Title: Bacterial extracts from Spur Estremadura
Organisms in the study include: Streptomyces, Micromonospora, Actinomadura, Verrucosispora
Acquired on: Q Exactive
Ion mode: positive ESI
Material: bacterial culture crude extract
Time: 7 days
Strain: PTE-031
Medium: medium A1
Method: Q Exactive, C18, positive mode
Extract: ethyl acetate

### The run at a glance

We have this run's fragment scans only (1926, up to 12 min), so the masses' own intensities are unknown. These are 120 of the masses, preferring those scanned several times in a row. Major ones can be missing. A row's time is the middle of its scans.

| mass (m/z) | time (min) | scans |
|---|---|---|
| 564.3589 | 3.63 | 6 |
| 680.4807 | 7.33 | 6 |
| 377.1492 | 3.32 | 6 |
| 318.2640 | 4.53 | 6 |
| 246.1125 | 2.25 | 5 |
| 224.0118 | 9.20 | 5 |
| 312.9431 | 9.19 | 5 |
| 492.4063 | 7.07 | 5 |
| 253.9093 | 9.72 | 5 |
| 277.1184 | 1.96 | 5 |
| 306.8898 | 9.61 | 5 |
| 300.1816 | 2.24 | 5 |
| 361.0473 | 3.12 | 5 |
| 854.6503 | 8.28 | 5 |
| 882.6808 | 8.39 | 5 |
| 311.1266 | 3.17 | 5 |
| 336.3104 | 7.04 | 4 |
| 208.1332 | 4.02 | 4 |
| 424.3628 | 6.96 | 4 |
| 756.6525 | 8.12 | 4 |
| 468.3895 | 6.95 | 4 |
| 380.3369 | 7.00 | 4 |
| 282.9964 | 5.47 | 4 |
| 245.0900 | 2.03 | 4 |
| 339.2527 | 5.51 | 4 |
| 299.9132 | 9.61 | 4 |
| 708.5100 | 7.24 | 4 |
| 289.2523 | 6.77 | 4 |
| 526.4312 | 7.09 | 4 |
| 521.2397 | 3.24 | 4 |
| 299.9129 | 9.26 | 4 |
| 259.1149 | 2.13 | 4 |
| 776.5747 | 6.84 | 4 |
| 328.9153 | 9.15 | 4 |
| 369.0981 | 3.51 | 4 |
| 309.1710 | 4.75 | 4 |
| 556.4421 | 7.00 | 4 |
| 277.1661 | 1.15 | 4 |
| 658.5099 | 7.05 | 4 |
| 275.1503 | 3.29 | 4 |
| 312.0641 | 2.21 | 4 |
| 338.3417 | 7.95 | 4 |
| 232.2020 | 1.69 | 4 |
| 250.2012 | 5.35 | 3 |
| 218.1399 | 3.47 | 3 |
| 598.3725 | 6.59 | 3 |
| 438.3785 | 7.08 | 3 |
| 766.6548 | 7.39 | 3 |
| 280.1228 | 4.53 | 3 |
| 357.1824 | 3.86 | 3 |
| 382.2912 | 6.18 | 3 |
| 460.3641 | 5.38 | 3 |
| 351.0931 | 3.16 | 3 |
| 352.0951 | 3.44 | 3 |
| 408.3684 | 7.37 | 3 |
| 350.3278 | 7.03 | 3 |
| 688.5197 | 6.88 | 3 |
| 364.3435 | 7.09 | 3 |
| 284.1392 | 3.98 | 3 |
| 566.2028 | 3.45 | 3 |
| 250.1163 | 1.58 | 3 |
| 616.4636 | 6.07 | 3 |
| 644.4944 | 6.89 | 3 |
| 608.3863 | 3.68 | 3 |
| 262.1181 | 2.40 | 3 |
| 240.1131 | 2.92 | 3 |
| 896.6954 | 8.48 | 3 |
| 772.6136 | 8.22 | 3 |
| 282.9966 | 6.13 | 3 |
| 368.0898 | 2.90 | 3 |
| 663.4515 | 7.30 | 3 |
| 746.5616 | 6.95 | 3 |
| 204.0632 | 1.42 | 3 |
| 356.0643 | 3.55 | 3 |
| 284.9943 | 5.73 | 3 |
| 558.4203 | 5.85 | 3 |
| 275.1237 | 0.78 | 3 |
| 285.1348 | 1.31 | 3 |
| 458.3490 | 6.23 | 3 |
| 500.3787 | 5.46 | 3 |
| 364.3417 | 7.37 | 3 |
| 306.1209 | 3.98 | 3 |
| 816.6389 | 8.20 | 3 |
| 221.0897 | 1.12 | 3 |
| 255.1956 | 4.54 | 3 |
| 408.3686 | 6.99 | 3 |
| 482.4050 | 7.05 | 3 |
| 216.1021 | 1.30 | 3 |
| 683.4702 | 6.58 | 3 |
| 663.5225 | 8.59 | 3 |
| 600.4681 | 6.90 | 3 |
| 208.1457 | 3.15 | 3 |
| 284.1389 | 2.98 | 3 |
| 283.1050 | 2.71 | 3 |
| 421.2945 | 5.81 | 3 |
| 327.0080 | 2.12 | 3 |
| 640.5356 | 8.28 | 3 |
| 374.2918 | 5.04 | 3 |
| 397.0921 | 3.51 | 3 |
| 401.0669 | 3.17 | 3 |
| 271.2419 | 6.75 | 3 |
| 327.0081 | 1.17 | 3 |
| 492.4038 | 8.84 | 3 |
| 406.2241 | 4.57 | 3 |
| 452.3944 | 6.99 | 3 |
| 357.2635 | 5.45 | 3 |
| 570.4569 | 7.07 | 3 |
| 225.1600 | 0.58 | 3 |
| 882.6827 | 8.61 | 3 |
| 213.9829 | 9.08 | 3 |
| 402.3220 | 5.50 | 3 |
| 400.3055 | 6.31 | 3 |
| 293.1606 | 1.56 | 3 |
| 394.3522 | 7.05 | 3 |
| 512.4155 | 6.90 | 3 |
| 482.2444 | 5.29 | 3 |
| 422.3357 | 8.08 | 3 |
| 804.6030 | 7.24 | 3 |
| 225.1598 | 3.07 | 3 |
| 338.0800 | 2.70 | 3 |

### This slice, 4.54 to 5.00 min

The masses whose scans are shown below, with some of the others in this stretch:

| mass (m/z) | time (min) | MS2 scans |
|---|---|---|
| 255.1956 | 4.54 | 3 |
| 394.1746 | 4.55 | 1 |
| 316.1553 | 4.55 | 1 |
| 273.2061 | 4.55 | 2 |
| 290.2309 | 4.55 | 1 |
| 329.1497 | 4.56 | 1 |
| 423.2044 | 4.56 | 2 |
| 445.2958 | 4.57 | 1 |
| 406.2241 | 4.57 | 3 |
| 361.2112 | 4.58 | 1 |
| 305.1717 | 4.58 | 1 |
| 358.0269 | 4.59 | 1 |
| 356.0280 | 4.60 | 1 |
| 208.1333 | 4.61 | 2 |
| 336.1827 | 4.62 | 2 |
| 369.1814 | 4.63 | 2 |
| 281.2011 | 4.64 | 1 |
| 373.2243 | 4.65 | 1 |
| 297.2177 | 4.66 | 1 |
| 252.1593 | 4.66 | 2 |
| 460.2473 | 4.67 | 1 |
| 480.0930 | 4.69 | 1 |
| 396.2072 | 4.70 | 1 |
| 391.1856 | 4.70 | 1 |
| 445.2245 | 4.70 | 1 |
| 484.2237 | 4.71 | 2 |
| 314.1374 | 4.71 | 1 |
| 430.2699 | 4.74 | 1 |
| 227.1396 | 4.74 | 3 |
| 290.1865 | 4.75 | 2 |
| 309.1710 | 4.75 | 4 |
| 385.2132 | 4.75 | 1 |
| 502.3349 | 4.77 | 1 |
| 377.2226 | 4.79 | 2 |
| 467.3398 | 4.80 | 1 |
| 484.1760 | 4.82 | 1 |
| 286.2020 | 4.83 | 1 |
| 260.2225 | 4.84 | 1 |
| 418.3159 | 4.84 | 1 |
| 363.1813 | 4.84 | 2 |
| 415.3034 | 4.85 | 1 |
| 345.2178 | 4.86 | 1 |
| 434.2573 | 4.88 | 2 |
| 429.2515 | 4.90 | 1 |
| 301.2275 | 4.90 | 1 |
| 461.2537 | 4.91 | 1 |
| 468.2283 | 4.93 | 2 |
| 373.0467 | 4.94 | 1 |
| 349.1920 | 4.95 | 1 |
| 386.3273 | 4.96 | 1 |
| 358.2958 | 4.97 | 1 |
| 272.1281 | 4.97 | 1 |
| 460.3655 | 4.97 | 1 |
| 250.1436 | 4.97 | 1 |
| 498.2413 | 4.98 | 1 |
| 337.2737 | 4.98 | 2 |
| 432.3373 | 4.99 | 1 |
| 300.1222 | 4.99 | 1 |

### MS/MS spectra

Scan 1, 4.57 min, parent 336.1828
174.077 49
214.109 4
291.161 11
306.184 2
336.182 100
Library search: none. No confident formula. Mass differences fit CH3NO to 291.161.

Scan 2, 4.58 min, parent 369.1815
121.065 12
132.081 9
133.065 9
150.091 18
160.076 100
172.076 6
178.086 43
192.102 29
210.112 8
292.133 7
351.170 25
C21H25N2O4+; most likely C21H24N2O4 as [M+H]+. No structure assigned.
Peak formulas, by exact mass:
- m/z 121.065 C8H9O+
- m/z 132.081 C9H10N+
- m/z 133.065 C9H9O+
- m/z 150.091 C9H12NO+
- m/z 160.076 C10H10NO+
- m/z 172.076 C11H10NO+ (loss of C10H15NO3)
- m/z 178.086 C10H12NO2+ (loss of C11H13NO2)
- m/z 192.102 C11H14NO2+ (loss of C10H11NO2)
- m/z 210.112 C11H16NO3+ (loss of C10H9NO)
- m/z 292.133 C19H18NO2+ (loss of C2H7NO2)
- m/z 351.170 C21H23N2O3+ (loss of H2O)

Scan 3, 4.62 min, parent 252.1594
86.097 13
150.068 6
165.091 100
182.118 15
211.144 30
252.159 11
[M+H]+ of C14H21NO3; a weak lead is N-[2-(3,4-dimethoxyphenyl)ethyl]-2-methylpropanamide, COc1ccc(CCNC(=O)C(C)C)cc1OC or something close to it. Class: Benzene and substituted derivatives.
Peak formulas, by exact mass:
- m/z 86.097 C5H12N+ (loss of C9H10O3)
- m/z 165.091 C10H13O2+ (loss of C4H9NO)
- m/z 182.118 C10H16NO2+ (loss of C4H6O)
- m/z 252.159 precursor
Structure candidates for C14H21NO3 [M+H]+, most likely first:
- N-[2-(3,4-dimethoxyphenyl)ethyl]-2-methylpropanamide, COc1ccc(CCNC(=O)C(C)C)cc1OC 0.34
- N-[2-(3,4-dimethoxyphenyl)ethyl]butanamide, CCCC(=O)NCCc1ccc(OC)c(OC)c1 0.31
- other 0.35

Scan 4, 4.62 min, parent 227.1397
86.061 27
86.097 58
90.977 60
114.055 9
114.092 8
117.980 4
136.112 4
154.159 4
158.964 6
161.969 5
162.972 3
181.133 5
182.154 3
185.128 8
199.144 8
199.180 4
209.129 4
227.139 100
Composition C11H19N2O3+; not identified further. Class: Carboxylic acids and derivatives.
Peak formulas, by exact mass:
- m/z 86.061 C4H8NO+ (loss of C7H11NO2)
- m/z 86.097 C5H12N+ (loss of C6H7NO3)
- m/z 114.055 C5H8NO2+ (loss of C6H11NO)
- m/z 114.092 C6H12NO+ (loss of C5H7NO2)
- m/z 136.112 C9H14N+ (loss of C2H5NO3)
- m/z 181.133 C10H17N2O+ (loss of CH2O2)
- m/z 185.128 C9H17N2O2+ (loss of C2H2O)
- m/z 199.144 C10H19N2O2+ (loss of CO)
- m/z 209.129 C11H17N2O2+ (loss of H2O)
- m/z 227.139 precursor

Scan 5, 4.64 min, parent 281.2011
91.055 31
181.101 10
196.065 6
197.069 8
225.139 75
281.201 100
C19H25N2+; most likely C19H24N2 as [M+H]+. No structure assigned.
Peak formulas, by exact mass:
- m/z 91.055 C7H7+ (loss of C12H18N2)
- m/z 181.101 C14H13+ (loss of C5H12N2)
- m/z 225.139 C15H17N2+ (loss of C4H8)
- m/z 281.201 precursor

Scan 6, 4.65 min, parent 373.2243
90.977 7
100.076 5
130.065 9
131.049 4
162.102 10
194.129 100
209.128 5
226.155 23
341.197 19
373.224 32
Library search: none. No confident formula. Mass differences fit CH4O to 341.197. By mass alone: 130.065 C9H8N+, 100.076 C5H10NO+.

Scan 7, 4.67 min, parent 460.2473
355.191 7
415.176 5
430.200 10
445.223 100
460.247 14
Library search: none. Ranked ion formulas (unconfirmed): C29H34NO4+ 0.34; C22H39NO7P+ 0.10.

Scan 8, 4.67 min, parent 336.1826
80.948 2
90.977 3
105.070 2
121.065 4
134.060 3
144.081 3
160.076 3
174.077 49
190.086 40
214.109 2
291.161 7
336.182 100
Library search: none. No confident formula. Mass differences fit CH3NO to 291.161. By mass alone: 144.081 C10H10N+, 105.070 C8H9+.

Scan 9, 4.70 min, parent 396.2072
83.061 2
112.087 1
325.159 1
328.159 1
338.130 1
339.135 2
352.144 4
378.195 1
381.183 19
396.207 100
C26H26N3O+; most likely C26H25N3O as [M+H]+. No structure assigned.
Peak formulas, by exact mass:
- m/z 83.061 C4H7N2+
- m/z 112.087 C5H10N3+
- m/z 325.159 C24H21O+ (loss of C2H5N3)
- m/z 338.130 C22H16N3O+ (loss of C4H10)
- m/z 352.144 C23H18N3O+ (loss of C3H8)
- m/z 378.195 C26H24N3+ (loss of H2O)
- m/z 381.183 C25H23N3O+•
- m/z 396.207 precursor

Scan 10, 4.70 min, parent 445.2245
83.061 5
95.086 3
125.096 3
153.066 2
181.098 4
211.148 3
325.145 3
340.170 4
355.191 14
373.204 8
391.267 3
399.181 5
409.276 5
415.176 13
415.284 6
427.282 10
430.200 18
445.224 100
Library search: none. No confident formula. Mass differences fit C2H6O to 399.181. By mass alone: 95.086 C7H11+, 83.061 C4H7N2+.

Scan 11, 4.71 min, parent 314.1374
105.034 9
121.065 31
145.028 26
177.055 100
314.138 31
Neutral formula C18H19NO4 ([M+H]+); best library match feruloyltyramine, SMILES COc1cc(C=CC(=O)NCCc2ccc(O)cc2)ccc1O. Regioisomers cannot be ruled out by MS2. Class: Benzenoids / Phenols.
Peak formulas, by exact mass:
- m/z 121.065 C8H9O+ (piece *CCc1ccc(O)cc1)
- m/z 145.028 C9H5O2+ (loss of C9H15NO2)
- m/z 177.055 C10H9O3+ feruloyl acylium
- m/z 314.138 precursor

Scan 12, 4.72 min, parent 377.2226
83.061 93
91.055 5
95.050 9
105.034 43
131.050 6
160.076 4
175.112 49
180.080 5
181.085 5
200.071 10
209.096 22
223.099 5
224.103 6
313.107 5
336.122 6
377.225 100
C24H29N2O2+; most likely C24H28N2O2 as [M+H]+. No structure assigned.
Peak formulas, by exact mass:
- m/z 83.061 C4H7N2+
- m/z 91.055 C7H7+
- m/z 95.050 C6H7O+
- m/z 105.034 C7H5O+
- m/z 131.050 C9H7O+
- m/z 160.076 C10H10NO+
- m/z 175.112 C12H15O+
- m/z 180.080 C13H10N+ (loss of C11H19NO2)
- m/z 200.071 C12H10NO2+ (loss of C12H19N)
- m/z 209.096 C15H13O+ (loss of C9H16N2O)
- m/z 377.225 precursor

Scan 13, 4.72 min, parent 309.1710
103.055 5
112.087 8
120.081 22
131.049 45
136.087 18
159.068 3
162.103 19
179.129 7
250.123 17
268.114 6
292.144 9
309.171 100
C18H21N4O+; most likely C18H20N4O as [M+H]+. No structure assigned. Class: Cinnamic acids and derivatives.
Peak formulas, by exact mass:
- m/z 103.055 C8H7+
- m/z 112.087 C5H10N3+ (loss of C13H11NO)
- m/z 120.081 C8H10N+ (loss of C10H11N3O)
- m/z 131.049 C9H7O+ (loss of C9H14N4)
- m/z 136.087 C7H10N3+ (loss of C11H11NO)
- m/z 162.103 C9H12N3+ (loss of C9H9NO)
- m/z 179.129 C9H15N4+ (loss of C9H6O)
- m/z 250.123 C17H16NO+ (loss of CH5N3)
- m/z 292.144 C18H18N3O+ (loss of NH3)
- m/z 309.171 precursor

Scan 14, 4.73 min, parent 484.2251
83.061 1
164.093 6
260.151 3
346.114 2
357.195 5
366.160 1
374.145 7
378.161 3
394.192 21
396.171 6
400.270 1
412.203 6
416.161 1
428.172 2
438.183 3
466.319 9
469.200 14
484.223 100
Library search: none. No confident formula. Mass differences fit C2H6O to 438.183. By mass alone: 83.061 C4H7N2+.

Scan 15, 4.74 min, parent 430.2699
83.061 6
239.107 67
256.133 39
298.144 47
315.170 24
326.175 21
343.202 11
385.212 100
Best ion formula, uncertain: C24H36N3O4+.
Peak formulas, by exact mass:
- m/z 83.061 C4H7N2+
- m/z 239.107 C16H15O2+ (loss of C8H21N3O2)
- m/z 256.133 C16H18NO2+ (loss of C8H18N2O2)
- m/z 298.144 C18H20NO3+ (loss of C6H16N2O)
- m/z 315.170 C18H23N2O3+ (loss of C6H13NO)
- m/z 326.175 C20H24NO3+ (loss of C4H12N2O)
- m/z 343.202 C20H27N2O3+ (loss of C4H9NO)
- m/z 385.212 C22H29N2O4+ (loss of C2H7N)

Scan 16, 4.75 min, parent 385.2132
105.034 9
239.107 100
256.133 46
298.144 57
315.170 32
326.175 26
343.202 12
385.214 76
Composition C22H29N2O4+; not identified further.
Peak formulas, by exact mass:
- m/z 105.034 C7H5O+
- m/z 239.107 C16H15O2+ (loss of C6H14N2O2)
- m/z 256.133 C16H18NO2+ (loss of C6H11NO2)
- m/z 298.144 C18H20NO3+ (loss of C4H9NO)
- m/z 315.170 C18H23N2O3+ (loss of C4H6O)
- m/z 326.175 C20H24NO3+ (loss of C2H5NO)
- m/z 343.202 C20H27N2O3+ (loss of C2H2O)
- m/z 385.214 precursor

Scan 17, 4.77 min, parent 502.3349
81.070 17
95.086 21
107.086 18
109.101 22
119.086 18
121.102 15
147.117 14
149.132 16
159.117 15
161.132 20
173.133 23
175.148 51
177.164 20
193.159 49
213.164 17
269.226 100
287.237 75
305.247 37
C26H48NO8+; most likely C26H44O8 as [M+NH4]+. No structure assigned.
Peak formulas, by exact mass:
- m/z 81.070 C6H9+
- m/z 95.086 C7H11+
- m/z 107.086 C8H11+
- m/z 109.101 C8H13+
- m/z 119.086 C9H11+
- m/z 121.102 C9H13+
- m/z 147.117 C11H15+
- m/z 149.132 C11H17+
- m/z 159.117 C12H15+
- m/z 161.132 C12H17+
- m/z 173.133 C13H17+
- m/z 175.148 C13H19+
- m/z 177.164 C13H21+
- m/z 193.159 C13H21O+
- m/z 213.164 C16H21+
- m/z 269.226 C20H29+
- m/z 305.247 C20H33O2+ (loss of C6H15NO6)
Structure candidates for C26H44O8 [M+NH4]+, most likely first:
- C=C1C(OC2OC(CO)C(O)C(O)C2O)CC2C(C)(C)C(O)CCC2(C)C1CCC(C)=CCO 0.27
- C=C1CCC2C(C)(COC3OC(CO)C(O)C(O)C3O)CCCC2(C)C1CCC(=CCO)CO 0.06
- other 0.67

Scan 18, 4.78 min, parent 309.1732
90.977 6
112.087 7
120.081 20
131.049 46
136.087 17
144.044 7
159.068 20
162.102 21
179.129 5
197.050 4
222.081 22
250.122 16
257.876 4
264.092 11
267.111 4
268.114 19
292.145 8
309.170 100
C18H21N4O+; most likely C18H20N4O as [M+H]+. No structure assigned. Class: Cinnamic acids and derivatives.
Peak formulas, by exact mass:
- m/z 112.087 C5H10N3+ (loss of C13H11NO)
- m/z 120.081 C8H10N+ (loss of C10H11N3O)
- m/z 131.049 C9H7O+ (loss of C9H14N4)
- m/z 136.087 C7H10N3+ (loss of C11H11NO)
- m/z 144.044 C9H6NO+ (loss of C9H15N3)
- m/z 159.068 C10H9NO+•
- m/z 162.102 C9H12N3+ (loss of C9H9NO)
- m/z 179.129 C9H15N4+ (loss of C9H6O)
- m/z 250.122 C17H16NO+ (loss of CH5N3)
- m/z 292.145 C18H18N3O+ (loss of NH3)
- m/z 309.170 precursor

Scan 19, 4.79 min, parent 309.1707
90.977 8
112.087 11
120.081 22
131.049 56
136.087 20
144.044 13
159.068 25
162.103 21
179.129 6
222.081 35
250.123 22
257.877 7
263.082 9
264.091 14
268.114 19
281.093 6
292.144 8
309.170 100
C18H21N4O+; most likely C18H20N4O as [M+H]+. No structure assigned. Class: Cinnamic acids and derivatives.
Peak formulas, by exact mass:
- m/z 112.087 C5H10N3+ (loss of C13H11NO)
- m/z 120.081 C8H10N+ (loss of C10H11N3O)
- m/z 131.049 C9H7O+ (loss of C9H14N4)
- m/z 136.087 C7H10N3+ (loss of C11H11NO)
- m/z 144.044 C9H6NO+ (loss of C9H15N3)
- m/z 159.068 C10H9NO+•
- m/z 162.103 C9H12N3+ (loss of C9H9NO)
- m/z 179.129 C9H15N4+ (loss of C9H6O)
- m/z 250.123 C17H16NO+ (loss of CH5N3)
- m/z 292.144 C18H18N3O+ (loss of NH3)
- m/z 309.170 precursor

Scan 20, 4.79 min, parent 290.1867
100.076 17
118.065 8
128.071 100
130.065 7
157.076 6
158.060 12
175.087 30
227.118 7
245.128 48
Best ion formula, uncertain: C16H24N3O2+.
Peak formulas, by exact mass:
- m/z 100.076 C5H10NO+ (loss of C11H14N2O)
- m/z 118.065 C8H8N+ (loss of C8H16N2O2)
- m/z 128.071 C6H10NO2+ (loss of C10H14N2)
- m/z 130.065 C9H8N+ (loss of C7H16N2O2)
- m/z 157.076 C10H9N2+ (loss of C6H15NO2)
- m/z 158.060 C10H8NO+ (loss of C6H16N2O)
- m/z 175.087 C10H11N2O+ (loss of C6H13NO)
- m/z 227.118 C14H15N2O+
- m/z 245.128 C14H17N2O2+ (loss of C2H7N)

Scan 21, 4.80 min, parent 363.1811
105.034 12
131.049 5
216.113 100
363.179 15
Best ion formula, uncertain: C21H23N4O2+.
Peak formulas, by exact mass:
- m/z 105.034 C7H5O+
- m/z 131.049 C9H7O+
- m/z 216.113 C12H14N3O+ (loss of C9H9NO)
- m/z 363.179 precursor

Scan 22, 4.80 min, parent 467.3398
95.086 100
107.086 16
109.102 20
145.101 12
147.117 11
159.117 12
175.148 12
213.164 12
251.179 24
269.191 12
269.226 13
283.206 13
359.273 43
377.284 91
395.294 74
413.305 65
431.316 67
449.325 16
C27H47O6+; most likely C27H46O6 as [M+H]+. No structure assigned. Class: Steroids and steroid derivatives.
Peak formulas, by exact mass:
- m/z 95.086 C7H11+
- m/z 107.086 C8H11+
- m/z 109.102 C8H13+
- m/z 145.101 C11H13+
- m/z 147.117 C11H15+
- m/z 159.117 C12H15+
- m/z 175.148 C13H19+
- m/z 213.164 C16H21+
- m/z 251.179 C19H23+
- m/z 377.284 C27H37O+
- m/z 395.294 C27H39O2+
- m/z 413.305 C27H41O3+ (loss of 3 H2O)
- m/z 431.316 C27H43O4+ (loss of 2 H2O)
- m/z 449.325 C27H45O5+ (loss of H2O)

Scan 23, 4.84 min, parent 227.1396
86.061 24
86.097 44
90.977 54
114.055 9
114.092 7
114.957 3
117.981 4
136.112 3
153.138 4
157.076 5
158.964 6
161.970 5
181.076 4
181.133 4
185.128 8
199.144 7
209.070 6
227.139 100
Composition C11H19N2O3+; not identified further. Class: Carboxylic acids and derivatives.
Peak formulas, by exact mass:
- m/z 86.061 C4H8NO+ (loss of C7H11NO2)
- m/z 86.097 C5H12N+ (loss of C6H7NO3)
- m/z 114.055 C5H8NO2+ (loss of C6H11NO)
- m/z 114.092 C6H12NO+ (loss of C5H7NO2)
- m/z 136.112 C9H14N+ (loss of C2H5NO3)
- m/z 153.138 C9H17N2+ (loss of C2H2O3)
- m/z 157.076 C10H9N2+
- m/z 181.133 C10H17N2O+ (loss of CH2O2)
- m/z 185.128 C9H17N2O2+ (loss of C2H2O)
- m/z 199.144 C10H19N2O2+ (loss of CO)
- m/z 227.139 precursor

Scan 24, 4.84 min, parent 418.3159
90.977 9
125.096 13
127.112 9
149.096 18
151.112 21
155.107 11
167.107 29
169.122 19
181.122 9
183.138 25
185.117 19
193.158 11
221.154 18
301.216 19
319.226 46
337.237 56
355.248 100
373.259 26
C22H44NO6+; most likely C22H40O6 as [M+NH4]+. No structure assigned.
Peak formulas, by exact mass:
- m/z 125.096 C8H13O+
- m/z 127.112 C8H15O+
- m/z 149.096 C10H13O+
- m/z 151.112 C10H15O+
- m/z 155.107 C9H15O2+
- m/z 167.107 C10H15O2+
- m/z 169.122 C10H17O2+
- m/z 181.122 C11H17O2+
- m/z 183.138 C11H19O2+
- m/z 185.117 C10H17O3+
- m/z 193.158 C13H21O+
- m/z 221.154 C14H21O2+
- m/z 301.216 C20H29O2+
- m/z 319.226 C20H31O3+
- m/z 337.237 C20H33O4+
- m/z 355.248 C20H35O5+
- m/z 373.259 C20H37O6+ (loss of C2H7N)

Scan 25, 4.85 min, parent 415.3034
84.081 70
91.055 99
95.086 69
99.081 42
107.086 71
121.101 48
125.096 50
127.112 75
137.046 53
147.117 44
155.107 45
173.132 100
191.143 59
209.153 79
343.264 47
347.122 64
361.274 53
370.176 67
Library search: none. No confident formula. By mass alone: 173.132 C13H17+, 147.117 C11H15+, 121.101 C9H13+, 107.086 C8H11+, 99.081 C6H11O+, 95.086 C7H11+, 91.055 C7H7+, 84.081 C5H10N+. Often a marker: 91.055 (benzyl or tropylium), 84.081 (lysine or pipecolate immonium); isomers are possible.

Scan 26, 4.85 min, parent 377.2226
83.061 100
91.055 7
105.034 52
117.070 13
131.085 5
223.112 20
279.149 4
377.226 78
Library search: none. Ranked ion formulas (unconfirmed): C24H29N2O2+ 0.88. The first would be C24H28N2O2 as [M+H]+. If C24H29N2O2+: assigned ions: 279.149 C18H19N2O+, 223.112 C16H15O+, 131.085 C10H11+, 117.070 C9H9+, 105.034 C7H5O+, 91.055 C7H7+, 83.061 C4H7N2+.

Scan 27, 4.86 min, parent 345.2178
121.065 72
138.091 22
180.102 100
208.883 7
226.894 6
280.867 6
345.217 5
Best ion formula, uncertain: C20H29N2O3+.
Peak formulas, by exact mass:
- m/z 121.065 C8H9O+
- m/z 138.091 C8H12NO+
- m/z 180.102 C10H14NO2+ (loss of C10H15NO)
- m/z 345.217 precursor

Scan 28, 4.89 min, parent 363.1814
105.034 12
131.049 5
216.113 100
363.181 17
Best ion formula, uncertain: C21H23N4O2+.
Peak formulas, by exact mass:
- m/z 105.034 C7H5O+
- m/z 131.049 C9H7O+
- m/z 216.113 C12H14N3O+ (loss of C9H9NO)
- m/z 363.181 precursor

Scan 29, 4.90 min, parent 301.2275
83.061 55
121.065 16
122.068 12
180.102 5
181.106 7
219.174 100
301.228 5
C19H29N2O+; most likely C19H28N2O as [M+H]+. No structure assigned. Class: Benzene and substituted derivatives.
Peak formulas, by exact mass:
- m/z 83.061 C4H7N2+
- m/z 121.065 C8H9O+ (loss of C11H20N2)
- m/z 219.174 C15H23O+ (loss of C4H6N2)
- m/z 301.228 precursor
Structure candidates, most likely first:
- 2,6-ditert-butyl-4-[(2-methylimidazol-1-yl)methyl]phenol, Cc1nccn1Cc1cc(C(C)(C)C)c(O)c(C(C)(C)C)c1 as [M+H]+ 0.13
- C[n+]1ccn(Cc2cc(C(C)(C)C)c(O)c(C(C)(C)C)c2)c1 as [M]+ 0.09
- other 0.78

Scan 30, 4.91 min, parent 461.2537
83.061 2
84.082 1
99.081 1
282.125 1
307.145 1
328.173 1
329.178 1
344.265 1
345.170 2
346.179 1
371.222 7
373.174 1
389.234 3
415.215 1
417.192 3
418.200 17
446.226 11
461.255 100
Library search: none. No confident formula. By mass alone: 84.082 C5H10N+, 83.061 C4H7N2+.

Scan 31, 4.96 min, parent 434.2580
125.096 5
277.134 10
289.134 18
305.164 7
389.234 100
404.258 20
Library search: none. Ranked ion formulas (unconfirmed): C21H40NO6S+ 0.10.

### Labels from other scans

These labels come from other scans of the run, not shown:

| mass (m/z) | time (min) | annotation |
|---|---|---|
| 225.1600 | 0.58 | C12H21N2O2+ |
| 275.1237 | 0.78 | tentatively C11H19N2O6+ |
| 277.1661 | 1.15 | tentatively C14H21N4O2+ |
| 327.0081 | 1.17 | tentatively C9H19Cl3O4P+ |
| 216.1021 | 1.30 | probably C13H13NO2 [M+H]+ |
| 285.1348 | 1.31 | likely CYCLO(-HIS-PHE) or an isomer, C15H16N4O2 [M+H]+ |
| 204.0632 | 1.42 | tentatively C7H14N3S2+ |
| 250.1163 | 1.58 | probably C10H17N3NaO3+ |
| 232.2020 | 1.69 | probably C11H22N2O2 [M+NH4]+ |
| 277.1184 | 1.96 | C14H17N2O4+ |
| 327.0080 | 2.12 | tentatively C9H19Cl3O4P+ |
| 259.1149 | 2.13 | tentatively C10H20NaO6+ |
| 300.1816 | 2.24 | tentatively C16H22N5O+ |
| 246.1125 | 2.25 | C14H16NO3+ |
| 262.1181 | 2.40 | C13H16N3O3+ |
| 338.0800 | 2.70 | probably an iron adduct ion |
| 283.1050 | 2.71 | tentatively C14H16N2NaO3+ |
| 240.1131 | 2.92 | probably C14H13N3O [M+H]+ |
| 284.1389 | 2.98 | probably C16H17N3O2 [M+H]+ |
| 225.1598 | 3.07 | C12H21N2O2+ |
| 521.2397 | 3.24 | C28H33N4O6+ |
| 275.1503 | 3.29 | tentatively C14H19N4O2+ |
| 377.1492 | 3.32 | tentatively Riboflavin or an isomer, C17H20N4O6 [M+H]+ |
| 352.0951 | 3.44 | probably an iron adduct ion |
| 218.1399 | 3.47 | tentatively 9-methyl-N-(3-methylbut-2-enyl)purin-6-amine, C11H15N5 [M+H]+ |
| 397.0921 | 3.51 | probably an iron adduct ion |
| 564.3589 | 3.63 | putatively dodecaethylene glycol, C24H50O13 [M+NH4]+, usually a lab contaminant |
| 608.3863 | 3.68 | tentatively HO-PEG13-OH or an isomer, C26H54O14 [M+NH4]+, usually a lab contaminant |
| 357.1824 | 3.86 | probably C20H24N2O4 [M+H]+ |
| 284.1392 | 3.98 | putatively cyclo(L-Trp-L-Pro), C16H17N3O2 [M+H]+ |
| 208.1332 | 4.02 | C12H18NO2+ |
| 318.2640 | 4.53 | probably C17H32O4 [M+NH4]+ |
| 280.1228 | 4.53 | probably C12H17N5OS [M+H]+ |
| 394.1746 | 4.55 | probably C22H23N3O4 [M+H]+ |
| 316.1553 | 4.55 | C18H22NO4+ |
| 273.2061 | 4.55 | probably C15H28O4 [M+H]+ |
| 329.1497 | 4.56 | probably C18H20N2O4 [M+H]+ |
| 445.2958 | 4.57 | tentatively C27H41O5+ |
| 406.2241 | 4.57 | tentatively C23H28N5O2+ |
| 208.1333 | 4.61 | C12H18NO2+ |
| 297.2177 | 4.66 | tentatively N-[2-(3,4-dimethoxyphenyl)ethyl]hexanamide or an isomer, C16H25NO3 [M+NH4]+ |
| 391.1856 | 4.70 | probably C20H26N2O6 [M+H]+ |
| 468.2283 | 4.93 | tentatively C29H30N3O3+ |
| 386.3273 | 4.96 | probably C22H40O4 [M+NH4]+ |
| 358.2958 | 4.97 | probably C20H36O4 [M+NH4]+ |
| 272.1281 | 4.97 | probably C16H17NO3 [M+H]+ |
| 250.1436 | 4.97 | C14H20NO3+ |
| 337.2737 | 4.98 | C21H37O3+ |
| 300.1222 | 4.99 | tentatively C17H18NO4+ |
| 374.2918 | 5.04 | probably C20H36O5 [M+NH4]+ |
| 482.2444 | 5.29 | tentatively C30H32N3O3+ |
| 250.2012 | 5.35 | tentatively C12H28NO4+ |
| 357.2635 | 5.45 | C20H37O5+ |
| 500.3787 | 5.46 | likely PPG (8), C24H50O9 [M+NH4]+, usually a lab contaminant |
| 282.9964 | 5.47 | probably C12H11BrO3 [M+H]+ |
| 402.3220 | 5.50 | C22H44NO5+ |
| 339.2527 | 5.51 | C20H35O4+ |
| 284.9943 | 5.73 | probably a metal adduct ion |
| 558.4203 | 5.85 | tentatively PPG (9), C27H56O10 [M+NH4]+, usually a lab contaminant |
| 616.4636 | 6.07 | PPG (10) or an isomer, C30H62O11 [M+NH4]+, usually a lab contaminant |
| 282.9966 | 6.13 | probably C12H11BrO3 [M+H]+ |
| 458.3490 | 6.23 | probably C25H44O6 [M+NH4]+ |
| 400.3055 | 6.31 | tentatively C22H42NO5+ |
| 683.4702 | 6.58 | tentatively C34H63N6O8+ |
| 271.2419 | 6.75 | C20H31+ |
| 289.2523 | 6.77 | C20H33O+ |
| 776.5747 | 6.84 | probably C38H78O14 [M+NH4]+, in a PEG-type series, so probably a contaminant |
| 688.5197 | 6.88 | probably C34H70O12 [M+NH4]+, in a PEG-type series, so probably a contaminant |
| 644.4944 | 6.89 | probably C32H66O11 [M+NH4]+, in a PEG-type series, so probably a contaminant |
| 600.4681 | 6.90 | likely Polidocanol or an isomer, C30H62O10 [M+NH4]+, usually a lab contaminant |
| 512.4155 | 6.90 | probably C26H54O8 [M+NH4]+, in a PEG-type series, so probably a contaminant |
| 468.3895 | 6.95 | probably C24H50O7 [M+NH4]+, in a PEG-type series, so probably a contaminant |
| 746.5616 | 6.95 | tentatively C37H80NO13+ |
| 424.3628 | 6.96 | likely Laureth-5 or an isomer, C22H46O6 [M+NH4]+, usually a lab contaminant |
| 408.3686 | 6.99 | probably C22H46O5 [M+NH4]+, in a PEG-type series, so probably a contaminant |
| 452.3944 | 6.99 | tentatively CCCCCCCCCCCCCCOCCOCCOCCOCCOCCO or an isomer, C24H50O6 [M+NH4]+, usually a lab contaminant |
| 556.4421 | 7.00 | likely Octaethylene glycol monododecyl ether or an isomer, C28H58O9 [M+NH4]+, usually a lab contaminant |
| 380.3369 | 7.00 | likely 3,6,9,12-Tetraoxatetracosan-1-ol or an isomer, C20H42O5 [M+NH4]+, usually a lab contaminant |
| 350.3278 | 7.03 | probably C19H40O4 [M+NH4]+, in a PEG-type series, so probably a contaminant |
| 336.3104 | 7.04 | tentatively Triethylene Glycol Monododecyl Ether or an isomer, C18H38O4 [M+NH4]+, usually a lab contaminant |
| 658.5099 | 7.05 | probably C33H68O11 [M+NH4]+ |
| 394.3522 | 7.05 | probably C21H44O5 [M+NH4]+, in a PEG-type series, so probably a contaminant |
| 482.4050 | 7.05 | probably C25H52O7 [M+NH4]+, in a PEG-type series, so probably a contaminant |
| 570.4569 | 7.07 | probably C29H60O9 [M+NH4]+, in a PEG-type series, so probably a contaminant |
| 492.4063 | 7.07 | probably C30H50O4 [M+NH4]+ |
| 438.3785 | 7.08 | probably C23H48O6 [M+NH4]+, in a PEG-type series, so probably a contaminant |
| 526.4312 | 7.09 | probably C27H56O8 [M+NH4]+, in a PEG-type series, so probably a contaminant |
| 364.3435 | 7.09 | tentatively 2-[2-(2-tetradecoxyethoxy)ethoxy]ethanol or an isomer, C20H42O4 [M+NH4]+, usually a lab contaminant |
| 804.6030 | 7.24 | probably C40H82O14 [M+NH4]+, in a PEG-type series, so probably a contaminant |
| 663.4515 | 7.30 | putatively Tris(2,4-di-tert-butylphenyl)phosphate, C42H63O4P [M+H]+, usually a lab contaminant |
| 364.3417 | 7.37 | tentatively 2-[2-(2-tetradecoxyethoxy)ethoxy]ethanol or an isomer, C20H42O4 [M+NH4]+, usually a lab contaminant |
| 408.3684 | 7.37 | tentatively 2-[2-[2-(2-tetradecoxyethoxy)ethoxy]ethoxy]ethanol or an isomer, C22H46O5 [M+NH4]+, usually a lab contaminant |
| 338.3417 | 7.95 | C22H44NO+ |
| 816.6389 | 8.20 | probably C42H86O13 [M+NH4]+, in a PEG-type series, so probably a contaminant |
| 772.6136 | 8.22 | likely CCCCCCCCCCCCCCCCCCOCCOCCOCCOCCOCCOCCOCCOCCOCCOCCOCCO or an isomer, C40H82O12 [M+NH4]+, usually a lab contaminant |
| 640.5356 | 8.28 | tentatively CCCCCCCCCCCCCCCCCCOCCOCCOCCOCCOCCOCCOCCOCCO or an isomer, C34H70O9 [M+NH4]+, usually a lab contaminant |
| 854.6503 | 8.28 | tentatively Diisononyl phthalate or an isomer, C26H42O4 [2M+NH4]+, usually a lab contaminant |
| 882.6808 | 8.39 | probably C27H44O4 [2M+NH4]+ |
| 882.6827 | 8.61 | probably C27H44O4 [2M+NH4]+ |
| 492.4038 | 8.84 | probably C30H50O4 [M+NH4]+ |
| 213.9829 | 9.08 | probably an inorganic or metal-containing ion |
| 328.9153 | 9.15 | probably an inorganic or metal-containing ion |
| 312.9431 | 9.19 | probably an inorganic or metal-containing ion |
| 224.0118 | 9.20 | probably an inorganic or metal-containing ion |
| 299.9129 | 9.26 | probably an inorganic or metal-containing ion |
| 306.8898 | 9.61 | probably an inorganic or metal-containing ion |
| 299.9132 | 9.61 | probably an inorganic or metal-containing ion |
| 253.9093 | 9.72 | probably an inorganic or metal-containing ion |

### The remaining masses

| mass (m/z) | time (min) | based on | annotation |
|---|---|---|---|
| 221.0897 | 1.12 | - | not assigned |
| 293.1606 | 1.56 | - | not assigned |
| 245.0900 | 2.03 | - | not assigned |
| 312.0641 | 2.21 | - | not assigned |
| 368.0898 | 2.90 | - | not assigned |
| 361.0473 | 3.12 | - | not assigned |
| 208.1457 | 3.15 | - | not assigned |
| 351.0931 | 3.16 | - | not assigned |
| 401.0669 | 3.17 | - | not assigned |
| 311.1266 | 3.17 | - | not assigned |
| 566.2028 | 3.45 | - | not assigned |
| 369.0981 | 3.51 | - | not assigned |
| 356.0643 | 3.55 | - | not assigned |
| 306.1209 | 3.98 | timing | probably [M+Na]+ of the molecule that gives 284.1392 (putatively cyclo(L-Trp-L-Pro)) |
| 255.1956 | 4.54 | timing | probably [M+H-H2O]+ of the molecule that gives 273.2061 (C15H28O4) |
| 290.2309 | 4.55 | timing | probably [M+NH4]+ of the molecule that gives 273.2061 (C15H28O4) |
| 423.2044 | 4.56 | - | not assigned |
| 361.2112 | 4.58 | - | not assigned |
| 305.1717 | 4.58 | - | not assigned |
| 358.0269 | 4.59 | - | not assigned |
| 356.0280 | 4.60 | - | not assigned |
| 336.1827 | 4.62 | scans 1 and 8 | not assigned |
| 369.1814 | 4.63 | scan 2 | probably C21H24N2O4 [M+H]+ |
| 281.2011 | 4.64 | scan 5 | probably C19H24N2 [M+H]+ |
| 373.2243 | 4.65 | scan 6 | not assigned |
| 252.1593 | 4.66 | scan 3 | tentatively N-[2-(3,4-dimethoxyphenyl)ethyl]-2-methylpropanamide or an isomer, C14H21NO3 [M+H]+ |
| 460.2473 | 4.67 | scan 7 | not assigned |
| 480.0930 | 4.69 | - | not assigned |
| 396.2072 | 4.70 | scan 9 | probably C26H25N3O [M+H]+ |
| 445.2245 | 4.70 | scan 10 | not assigned |
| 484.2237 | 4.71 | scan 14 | not assigned |
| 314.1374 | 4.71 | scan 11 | putatively feruloyltyramine, C18H19NO4 [M+H]+ |
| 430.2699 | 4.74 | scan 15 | tentatively C24H36N3O4+ |
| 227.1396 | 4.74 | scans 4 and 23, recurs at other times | C11H19N2O3+ (perhaps background, or a peak's tail) |
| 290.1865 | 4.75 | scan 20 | tentatively C16H24N3O2+ |
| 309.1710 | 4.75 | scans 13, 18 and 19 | probably C18H20N4O [M+H]+ |
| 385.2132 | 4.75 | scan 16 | C22H29N2O4+ |
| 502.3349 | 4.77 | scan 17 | probably C26H44O8 [M+NH4]+ |
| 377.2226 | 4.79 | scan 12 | probably C24H28N2O2 [M+H]+ |
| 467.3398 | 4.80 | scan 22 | probably C27H46O6 [M+H]+ |
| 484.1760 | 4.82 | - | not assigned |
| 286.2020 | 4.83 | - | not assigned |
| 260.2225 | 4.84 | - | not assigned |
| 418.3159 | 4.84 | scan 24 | probably C22H40O6 [M+NH4]+ |
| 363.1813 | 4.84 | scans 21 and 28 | tentatively C21H23N4O2+ |
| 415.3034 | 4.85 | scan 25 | not assigned |
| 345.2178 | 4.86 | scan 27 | tentatively C20H29N2O3+ |
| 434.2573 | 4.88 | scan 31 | not assigned |
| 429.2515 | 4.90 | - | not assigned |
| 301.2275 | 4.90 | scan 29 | probably C19H28N2O [M+H]+ |
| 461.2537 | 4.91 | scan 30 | not assigned |
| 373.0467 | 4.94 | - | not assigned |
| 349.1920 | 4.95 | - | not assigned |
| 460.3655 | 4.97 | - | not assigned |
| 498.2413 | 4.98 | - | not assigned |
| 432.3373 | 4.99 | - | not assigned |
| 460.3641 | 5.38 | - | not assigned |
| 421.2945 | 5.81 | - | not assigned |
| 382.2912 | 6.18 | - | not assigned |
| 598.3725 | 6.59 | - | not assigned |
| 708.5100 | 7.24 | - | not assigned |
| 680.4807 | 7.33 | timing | probably [M+NH4]+ of the molecule that gives 663.4515 (putatively Tris(2,4-di-tert-butylphenyl)phosphate), usually a lab contaminant |
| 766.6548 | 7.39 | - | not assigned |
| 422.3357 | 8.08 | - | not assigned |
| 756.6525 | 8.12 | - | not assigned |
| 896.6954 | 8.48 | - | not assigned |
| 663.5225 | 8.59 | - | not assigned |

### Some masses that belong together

- At 3.98 min, 2 masses probably come from one molecule, putatively cyclo(L-Trp-L-Pro) (C16H17N3O2): 284.1392 [M+H]+ and 306.1209 [M+Na]+.
- At 4.55 min, 3 masses probably come from one molecule, C15H28O4: 273.2061 [M+H]+, 290.2309 [M+NH4]+ and 255.1956 [M+H-H2O]+.
- At 7.30 min, 2 masses probably come from one molecule, putatively Tris(2,4-di-tert-butylphenyl)phosphate (C42H63O4P), usually a lab contaminant: 663.4515 [M+H]+ and 680.4807 [M+NH4]+.